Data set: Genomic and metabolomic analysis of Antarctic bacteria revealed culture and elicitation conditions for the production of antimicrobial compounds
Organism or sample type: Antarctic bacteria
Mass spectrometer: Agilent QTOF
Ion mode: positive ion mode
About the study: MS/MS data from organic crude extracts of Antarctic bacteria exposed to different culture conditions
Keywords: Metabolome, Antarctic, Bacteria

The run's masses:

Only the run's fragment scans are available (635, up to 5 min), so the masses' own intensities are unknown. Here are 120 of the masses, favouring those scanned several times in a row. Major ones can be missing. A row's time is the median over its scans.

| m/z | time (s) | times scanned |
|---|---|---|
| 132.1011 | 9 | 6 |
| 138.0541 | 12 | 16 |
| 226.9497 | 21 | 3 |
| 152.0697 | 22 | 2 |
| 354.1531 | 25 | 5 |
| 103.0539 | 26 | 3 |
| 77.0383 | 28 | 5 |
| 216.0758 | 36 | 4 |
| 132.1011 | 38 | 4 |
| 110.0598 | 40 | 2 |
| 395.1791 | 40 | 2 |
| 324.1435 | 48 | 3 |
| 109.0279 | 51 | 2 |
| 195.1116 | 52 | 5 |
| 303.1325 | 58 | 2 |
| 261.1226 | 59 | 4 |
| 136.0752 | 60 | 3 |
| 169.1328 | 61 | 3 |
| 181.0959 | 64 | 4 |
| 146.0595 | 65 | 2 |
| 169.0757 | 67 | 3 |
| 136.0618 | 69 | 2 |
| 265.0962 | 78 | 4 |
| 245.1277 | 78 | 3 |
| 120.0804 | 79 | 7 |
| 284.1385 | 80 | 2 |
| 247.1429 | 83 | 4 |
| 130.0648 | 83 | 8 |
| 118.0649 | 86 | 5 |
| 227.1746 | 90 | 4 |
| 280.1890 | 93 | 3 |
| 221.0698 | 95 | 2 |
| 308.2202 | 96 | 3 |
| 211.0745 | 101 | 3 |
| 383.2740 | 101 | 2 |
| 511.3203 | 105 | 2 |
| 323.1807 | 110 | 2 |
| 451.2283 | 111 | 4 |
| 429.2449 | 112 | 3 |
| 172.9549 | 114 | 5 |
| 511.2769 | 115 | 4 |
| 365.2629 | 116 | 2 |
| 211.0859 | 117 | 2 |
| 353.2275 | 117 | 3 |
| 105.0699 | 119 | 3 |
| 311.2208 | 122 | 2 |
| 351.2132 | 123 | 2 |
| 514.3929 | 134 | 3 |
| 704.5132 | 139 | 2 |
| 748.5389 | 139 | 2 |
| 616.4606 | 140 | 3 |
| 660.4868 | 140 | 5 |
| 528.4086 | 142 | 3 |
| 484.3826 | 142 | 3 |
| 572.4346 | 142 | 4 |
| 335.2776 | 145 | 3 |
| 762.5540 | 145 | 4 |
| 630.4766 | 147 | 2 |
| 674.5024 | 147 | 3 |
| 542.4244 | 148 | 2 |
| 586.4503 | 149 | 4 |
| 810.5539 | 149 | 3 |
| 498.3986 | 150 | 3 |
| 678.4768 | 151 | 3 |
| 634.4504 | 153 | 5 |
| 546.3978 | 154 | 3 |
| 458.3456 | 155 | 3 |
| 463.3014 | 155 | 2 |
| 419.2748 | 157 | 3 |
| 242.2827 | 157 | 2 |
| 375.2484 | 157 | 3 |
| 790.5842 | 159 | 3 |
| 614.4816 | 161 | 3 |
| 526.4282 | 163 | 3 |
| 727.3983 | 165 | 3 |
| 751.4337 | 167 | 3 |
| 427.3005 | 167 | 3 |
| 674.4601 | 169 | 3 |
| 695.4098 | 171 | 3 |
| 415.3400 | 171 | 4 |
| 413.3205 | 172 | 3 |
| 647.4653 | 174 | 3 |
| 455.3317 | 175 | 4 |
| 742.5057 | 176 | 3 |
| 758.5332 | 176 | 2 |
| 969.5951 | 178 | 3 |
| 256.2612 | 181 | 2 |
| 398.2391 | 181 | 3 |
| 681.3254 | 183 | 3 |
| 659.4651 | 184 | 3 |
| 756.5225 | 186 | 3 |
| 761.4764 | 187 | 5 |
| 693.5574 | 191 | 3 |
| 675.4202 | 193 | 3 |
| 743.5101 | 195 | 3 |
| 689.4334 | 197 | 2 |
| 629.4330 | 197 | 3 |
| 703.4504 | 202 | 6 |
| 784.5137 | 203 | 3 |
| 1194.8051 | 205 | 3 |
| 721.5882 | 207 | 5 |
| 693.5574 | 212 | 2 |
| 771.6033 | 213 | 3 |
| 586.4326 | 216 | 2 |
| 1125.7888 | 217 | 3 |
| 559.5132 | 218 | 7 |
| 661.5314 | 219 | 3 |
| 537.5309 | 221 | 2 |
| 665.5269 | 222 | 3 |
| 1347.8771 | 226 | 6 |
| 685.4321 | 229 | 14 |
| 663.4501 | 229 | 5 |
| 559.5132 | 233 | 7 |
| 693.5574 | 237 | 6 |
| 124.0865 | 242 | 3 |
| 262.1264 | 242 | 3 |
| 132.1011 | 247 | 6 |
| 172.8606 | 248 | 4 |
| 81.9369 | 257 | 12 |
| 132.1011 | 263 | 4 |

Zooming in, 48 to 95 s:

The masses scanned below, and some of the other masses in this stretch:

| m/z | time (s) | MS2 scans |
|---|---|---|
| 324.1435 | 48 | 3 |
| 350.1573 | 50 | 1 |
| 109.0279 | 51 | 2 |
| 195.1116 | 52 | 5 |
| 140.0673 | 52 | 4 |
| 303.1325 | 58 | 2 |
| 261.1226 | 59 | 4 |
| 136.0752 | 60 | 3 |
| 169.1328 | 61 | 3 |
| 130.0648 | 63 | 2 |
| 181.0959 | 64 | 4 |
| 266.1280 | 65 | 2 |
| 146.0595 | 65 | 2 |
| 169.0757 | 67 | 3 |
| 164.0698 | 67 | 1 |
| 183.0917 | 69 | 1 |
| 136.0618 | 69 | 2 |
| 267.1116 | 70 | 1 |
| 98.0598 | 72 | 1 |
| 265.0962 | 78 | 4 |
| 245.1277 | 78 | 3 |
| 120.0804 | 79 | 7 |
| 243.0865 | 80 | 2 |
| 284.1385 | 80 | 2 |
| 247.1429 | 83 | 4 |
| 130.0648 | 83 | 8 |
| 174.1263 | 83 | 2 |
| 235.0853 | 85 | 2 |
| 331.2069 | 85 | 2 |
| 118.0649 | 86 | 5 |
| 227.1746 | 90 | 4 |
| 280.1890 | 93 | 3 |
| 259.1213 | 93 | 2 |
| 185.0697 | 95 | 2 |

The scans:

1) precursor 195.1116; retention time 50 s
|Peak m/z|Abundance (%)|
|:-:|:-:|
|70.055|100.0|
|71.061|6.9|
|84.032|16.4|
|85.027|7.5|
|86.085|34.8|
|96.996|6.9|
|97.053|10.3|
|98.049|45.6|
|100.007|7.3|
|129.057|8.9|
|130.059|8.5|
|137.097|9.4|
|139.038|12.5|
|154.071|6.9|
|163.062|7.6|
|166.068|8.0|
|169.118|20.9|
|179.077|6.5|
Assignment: Best ion formula, uncertain: C10H15N2O2+. A better scan would help confirm this.

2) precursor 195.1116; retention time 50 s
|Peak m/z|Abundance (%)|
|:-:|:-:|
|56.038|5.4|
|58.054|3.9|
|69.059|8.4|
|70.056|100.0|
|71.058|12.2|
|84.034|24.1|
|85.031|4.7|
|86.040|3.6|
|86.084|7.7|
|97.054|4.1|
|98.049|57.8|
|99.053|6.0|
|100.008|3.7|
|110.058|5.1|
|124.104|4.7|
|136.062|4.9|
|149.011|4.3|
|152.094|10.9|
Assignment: Best ion formula, uncertain: C10H15N2O2+. A better scan would help confirm this. Some main peaks are unassigned, so the spectrum may be mixed.

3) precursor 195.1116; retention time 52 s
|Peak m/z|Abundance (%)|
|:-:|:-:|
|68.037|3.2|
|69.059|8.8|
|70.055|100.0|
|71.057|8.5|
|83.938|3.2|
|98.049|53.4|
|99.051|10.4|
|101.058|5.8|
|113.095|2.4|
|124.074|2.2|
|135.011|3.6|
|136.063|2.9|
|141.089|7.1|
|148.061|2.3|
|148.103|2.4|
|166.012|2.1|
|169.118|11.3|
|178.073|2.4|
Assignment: Best ion formula, uncertain: C10H15N2O2+. A better scan would help confirm this. Some main peaks are unassigned, so the spectrum may be mixed.

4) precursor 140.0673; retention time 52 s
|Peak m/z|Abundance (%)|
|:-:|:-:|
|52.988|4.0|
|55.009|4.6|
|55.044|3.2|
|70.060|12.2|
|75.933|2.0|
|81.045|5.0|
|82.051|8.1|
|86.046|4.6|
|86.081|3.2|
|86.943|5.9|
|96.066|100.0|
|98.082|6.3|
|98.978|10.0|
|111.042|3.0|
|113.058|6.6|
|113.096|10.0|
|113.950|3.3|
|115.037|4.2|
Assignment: Best ion formula, uncertain: C5H11NNaO2+. A better scan would help confirm this.

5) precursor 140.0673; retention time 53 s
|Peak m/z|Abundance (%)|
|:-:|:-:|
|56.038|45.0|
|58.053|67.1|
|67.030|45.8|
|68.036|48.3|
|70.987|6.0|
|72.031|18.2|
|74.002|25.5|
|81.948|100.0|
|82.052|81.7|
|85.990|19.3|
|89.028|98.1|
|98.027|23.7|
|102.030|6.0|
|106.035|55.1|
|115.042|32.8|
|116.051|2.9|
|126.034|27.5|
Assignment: Best ion formula, uncertain: C5H11NNaO2+. A better scan would help confirm this. Some main peaks are unassigned, so the spectrum may be mixed.

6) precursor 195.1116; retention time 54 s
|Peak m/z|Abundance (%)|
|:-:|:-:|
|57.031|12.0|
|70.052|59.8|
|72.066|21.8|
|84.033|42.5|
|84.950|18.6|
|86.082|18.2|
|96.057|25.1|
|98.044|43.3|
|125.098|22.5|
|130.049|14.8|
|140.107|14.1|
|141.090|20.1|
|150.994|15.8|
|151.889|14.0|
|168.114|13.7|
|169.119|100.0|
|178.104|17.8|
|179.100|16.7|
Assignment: Best ion formula, uncertain: C10H15N2O2+. A better scan would help confirm this.

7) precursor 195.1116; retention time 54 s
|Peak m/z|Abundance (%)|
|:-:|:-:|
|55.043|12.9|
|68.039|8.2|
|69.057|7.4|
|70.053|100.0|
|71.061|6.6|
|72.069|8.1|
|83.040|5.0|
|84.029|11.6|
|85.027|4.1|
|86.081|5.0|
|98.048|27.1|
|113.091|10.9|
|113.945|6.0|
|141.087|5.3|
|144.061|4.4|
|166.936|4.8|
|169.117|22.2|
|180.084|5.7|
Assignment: Best ion formula, uncertain: C10H15N2O2+. A better scan would help confirm this.
Peaks: 85.027 C4H5O2+ | 71.061 C3H7N2+
Candidates for C10H14N2O2 [M+H]+, with the chance of each: 15% O=C1C2CCCN2C(=O)C2CCCN12 | 85% none of these

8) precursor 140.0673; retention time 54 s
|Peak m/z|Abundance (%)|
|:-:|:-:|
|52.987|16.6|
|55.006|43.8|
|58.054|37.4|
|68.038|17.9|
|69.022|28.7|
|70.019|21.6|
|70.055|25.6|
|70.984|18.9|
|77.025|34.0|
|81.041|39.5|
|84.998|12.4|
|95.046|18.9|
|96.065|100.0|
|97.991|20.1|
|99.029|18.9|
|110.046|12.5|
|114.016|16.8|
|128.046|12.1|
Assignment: Best ion formula, uncertain: C5H11NNaO2+. A better scan would help confirm this. Some main peaks are unassigned, so the spectrum may be mixed.

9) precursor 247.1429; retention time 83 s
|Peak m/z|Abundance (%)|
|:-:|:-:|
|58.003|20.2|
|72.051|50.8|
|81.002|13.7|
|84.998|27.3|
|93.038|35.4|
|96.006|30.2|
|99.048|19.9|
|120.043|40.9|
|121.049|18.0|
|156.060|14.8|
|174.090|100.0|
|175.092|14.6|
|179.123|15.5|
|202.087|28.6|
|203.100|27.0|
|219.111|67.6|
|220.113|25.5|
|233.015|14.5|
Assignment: Best ion formula, uncertain: C14H19N2O2+. A better scan would help confirm this.

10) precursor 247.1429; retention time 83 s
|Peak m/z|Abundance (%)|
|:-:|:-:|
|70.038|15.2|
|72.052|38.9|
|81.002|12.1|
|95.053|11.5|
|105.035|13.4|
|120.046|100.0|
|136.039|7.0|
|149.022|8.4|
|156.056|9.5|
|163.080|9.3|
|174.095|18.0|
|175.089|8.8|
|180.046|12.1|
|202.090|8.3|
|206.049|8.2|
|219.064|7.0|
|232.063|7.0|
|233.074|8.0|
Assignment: Best ion formula, uncertain: C14H19N2O2+. A better scan would help confirm this. Some main peaks are unassigned, so the spectrum may be mixed.

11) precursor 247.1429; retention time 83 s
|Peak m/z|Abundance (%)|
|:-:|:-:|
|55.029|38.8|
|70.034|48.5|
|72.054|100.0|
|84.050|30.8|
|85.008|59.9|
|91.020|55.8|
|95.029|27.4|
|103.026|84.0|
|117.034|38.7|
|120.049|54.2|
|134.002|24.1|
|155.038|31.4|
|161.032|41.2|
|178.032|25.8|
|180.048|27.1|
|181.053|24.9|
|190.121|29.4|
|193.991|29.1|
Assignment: Best ion formula, uncertain: C14H19N2O2+. A better scan would help confirm this. Some main peaks are unassigned, so the spectrum may be mixed.

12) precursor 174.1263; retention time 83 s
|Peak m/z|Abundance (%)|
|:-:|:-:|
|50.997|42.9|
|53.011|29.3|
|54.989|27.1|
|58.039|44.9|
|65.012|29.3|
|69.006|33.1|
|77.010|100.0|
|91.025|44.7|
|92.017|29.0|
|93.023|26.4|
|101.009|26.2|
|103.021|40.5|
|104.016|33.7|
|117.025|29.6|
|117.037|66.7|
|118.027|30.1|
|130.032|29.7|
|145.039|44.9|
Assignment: Best ion formula, uncertain: C12H16N+. A better scan would help confirm this. Some main peaks are unassigned, so the spectrum may be mixed.

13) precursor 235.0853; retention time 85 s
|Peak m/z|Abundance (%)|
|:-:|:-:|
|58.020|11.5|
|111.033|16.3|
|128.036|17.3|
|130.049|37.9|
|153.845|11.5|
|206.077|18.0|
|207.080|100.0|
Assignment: Composition C15H11N2O+; not identified further. A better scan would help confirm this.

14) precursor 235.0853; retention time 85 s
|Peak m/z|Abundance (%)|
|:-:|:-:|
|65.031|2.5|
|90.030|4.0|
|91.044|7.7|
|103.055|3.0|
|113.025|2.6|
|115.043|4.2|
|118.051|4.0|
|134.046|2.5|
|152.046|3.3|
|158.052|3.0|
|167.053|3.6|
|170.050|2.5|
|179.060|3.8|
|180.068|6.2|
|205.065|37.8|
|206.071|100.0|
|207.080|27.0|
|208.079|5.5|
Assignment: Composition C15H11N2O+; not identified further. A better scan would help confirm this.

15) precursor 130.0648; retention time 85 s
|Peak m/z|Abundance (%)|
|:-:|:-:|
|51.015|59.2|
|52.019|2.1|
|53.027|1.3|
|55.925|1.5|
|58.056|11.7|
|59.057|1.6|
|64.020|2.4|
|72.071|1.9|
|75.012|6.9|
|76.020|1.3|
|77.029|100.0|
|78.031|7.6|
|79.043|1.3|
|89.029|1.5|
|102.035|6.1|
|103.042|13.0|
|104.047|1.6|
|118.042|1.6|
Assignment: Composition C9H8N+; not identified further. A better scan would help confirm this. Some main peaks are unassigned, so the spectrum may be mixed.

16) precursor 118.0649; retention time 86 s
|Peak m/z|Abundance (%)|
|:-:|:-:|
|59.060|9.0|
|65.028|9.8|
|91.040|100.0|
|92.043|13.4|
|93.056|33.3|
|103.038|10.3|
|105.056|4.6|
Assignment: Best ion formula, uncertain: C8H8N+.

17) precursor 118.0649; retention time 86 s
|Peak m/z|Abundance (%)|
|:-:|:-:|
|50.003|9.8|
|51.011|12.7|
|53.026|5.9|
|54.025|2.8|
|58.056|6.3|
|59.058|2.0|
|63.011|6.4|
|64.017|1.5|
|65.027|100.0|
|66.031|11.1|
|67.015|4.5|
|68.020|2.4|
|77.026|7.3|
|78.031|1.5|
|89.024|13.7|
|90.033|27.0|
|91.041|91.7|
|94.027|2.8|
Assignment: Composition C8H8N+; not identified further. A better scan would help confirm this.
Peaks: 90.033 C6H4N+ (loss of C2H4) | 50.003 C3N+ (loss of C5H8)

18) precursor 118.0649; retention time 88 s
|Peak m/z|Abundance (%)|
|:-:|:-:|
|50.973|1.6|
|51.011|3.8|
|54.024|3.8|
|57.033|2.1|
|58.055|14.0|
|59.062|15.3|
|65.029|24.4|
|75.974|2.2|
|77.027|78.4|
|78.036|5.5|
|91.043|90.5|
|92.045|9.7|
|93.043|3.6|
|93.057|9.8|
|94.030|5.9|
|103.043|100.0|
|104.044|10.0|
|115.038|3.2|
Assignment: Composition C8H8N+; not identified further. A better scan would help confirm this.

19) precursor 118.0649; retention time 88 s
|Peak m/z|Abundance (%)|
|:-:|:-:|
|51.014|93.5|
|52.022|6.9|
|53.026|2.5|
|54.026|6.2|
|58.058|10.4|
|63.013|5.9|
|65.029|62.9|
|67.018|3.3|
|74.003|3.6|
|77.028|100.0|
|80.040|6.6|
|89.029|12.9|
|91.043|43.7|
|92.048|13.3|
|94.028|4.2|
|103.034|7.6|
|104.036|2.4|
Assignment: Best ion formula, uncertain: C8H8N+. Some main peaks are unassigned, so the spectrum may be mixed.

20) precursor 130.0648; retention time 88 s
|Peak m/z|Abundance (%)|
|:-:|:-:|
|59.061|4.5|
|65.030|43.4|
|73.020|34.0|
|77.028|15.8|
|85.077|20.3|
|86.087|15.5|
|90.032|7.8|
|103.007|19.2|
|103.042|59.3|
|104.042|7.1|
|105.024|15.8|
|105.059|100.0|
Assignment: Composition C9H8N+; not identified further. A better scan would help confirm this.

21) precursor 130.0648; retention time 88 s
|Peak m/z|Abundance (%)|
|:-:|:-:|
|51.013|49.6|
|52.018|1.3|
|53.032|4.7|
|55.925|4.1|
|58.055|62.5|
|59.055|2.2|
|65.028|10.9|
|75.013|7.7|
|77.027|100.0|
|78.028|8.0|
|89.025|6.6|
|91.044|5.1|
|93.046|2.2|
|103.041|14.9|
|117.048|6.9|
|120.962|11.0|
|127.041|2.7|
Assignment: Best ion formula, uncertain: C9H8N+. Some main peaks are unassigned, so the spectrum may be mixed.

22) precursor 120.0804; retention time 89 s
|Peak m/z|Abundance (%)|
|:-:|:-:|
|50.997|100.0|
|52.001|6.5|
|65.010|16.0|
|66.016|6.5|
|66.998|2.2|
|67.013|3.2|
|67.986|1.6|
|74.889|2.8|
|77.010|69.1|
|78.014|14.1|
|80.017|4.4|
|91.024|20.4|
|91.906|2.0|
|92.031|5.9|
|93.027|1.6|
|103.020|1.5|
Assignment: Best ion formula, uncertain: C8H10N+. A better scan would help confirm this. Some main peaks are unassigned, so the spectrum may be mixed.

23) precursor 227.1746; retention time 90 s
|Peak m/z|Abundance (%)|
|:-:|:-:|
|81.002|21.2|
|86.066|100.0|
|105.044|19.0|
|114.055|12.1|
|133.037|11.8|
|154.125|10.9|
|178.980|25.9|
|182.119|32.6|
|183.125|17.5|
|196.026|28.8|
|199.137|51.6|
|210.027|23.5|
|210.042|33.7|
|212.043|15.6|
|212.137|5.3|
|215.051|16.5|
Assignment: Best ion formula, uncertain: C12H23N2O2+. A better scan would help confirm this.

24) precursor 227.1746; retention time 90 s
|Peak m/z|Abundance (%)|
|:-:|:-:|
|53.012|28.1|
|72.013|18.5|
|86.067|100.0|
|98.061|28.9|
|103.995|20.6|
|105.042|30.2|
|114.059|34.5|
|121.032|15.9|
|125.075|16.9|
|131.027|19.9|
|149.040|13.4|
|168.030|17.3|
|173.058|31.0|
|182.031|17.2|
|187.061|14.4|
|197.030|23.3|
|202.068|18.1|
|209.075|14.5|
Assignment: Best ion formula, uncertain: C12H23N2O2+. A better scan would help confirm this. Some main peaks are unassigned, so the spectrum may be mixed.

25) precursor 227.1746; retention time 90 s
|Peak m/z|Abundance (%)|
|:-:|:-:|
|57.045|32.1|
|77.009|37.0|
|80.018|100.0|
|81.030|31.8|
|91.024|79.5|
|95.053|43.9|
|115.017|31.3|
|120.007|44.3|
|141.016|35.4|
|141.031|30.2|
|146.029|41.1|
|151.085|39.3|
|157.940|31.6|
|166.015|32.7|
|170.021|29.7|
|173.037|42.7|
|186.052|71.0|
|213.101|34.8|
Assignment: Best ion formula, uncertain: C12H23N2O2+. A better scan would help confirm this. Some main peaks are unassigned, so the spectrum may be mixed.

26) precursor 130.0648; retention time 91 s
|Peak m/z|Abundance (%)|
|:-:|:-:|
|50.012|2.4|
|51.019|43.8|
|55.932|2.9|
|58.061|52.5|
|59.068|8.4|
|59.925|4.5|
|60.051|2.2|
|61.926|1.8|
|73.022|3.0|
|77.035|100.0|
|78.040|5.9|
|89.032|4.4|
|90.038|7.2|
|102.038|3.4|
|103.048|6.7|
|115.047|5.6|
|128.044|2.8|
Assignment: Composition C9H8N+; not identified further. A better scan would help confirm this. Some main peaks are unassigned, so the spectrum may be mixed.

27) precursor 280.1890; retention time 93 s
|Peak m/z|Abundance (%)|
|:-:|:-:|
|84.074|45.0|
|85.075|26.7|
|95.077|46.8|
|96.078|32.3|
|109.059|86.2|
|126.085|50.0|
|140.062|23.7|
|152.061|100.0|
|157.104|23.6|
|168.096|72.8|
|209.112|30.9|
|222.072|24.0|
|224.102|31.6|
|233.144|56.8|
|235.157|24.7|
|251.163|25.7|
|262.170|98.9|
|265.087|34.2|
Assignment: Composition C16H26NO3+; not identified further. A better scan would help confirm this. Some main peaks are unassigned, so the spectrum may be mixed.

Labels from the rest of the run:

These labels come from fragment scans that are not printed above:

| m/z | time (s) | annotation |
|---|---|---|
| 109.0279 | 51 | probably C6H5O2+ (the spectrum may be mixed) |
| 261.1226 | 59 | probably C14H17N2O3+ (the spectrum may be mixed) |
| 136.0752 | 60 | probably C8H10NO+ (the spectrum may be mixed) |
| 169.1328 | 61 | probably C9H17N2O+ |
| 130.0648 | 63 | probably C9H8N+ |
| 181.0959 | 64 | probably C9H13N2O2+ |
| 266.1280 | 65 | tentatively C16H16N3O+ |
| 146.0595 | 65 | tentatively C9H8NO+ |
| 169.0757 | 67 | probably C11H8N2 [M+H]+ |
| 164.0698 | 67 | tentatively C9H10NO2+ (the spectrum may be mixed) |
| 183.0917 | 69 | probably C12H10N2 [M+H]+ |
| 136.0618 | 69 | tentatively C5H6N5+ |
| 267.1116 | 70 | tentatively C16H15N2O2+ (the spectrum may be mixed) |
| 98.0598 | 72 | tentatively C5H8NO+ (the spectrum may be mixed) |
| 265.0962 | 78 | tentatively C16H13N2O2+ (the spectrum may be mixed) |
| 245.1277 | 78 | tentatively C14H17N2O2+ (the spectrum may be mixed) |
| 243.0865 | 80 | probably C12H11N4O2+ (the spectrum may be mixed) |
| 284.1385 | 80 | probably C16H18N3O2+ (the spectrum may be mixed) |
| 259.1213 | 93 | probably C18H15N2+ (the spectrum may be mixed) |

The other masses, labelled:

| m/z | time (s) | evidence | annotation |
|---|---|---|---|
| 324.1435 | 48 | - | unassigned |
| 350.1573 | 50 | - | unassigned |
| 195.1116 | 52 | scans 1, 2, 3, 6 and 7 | tentatively C10H15N2O2+ |
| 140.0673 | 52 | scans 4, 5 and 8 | tentatively C5H11NNaO2+ |
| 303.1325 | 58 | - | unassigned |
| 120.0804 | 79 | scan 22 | tentatively C8H10N+ (the spectrum may be mixed) |
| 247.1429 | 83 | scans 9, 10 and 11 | tentatively C14H19N2O2+ |
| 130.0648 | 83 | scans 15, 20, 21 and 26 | probably C9H8N+ (the spectrum may be mixed) |
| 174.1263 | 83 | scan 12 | tentatively C12H16N+ (the spectrum may be mixed) |
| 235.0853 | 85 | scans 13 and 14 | probably C15H11N2O+ |
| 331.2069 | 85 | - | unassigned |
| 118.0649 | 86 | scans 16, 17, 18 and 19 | tentatively C8H8N+ |
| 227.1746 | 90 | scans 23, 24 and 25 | tentatively C12H23N2O2+ |
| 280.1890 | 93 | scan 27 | probably C16H26NO3+ (the spectrum may be mixed) |
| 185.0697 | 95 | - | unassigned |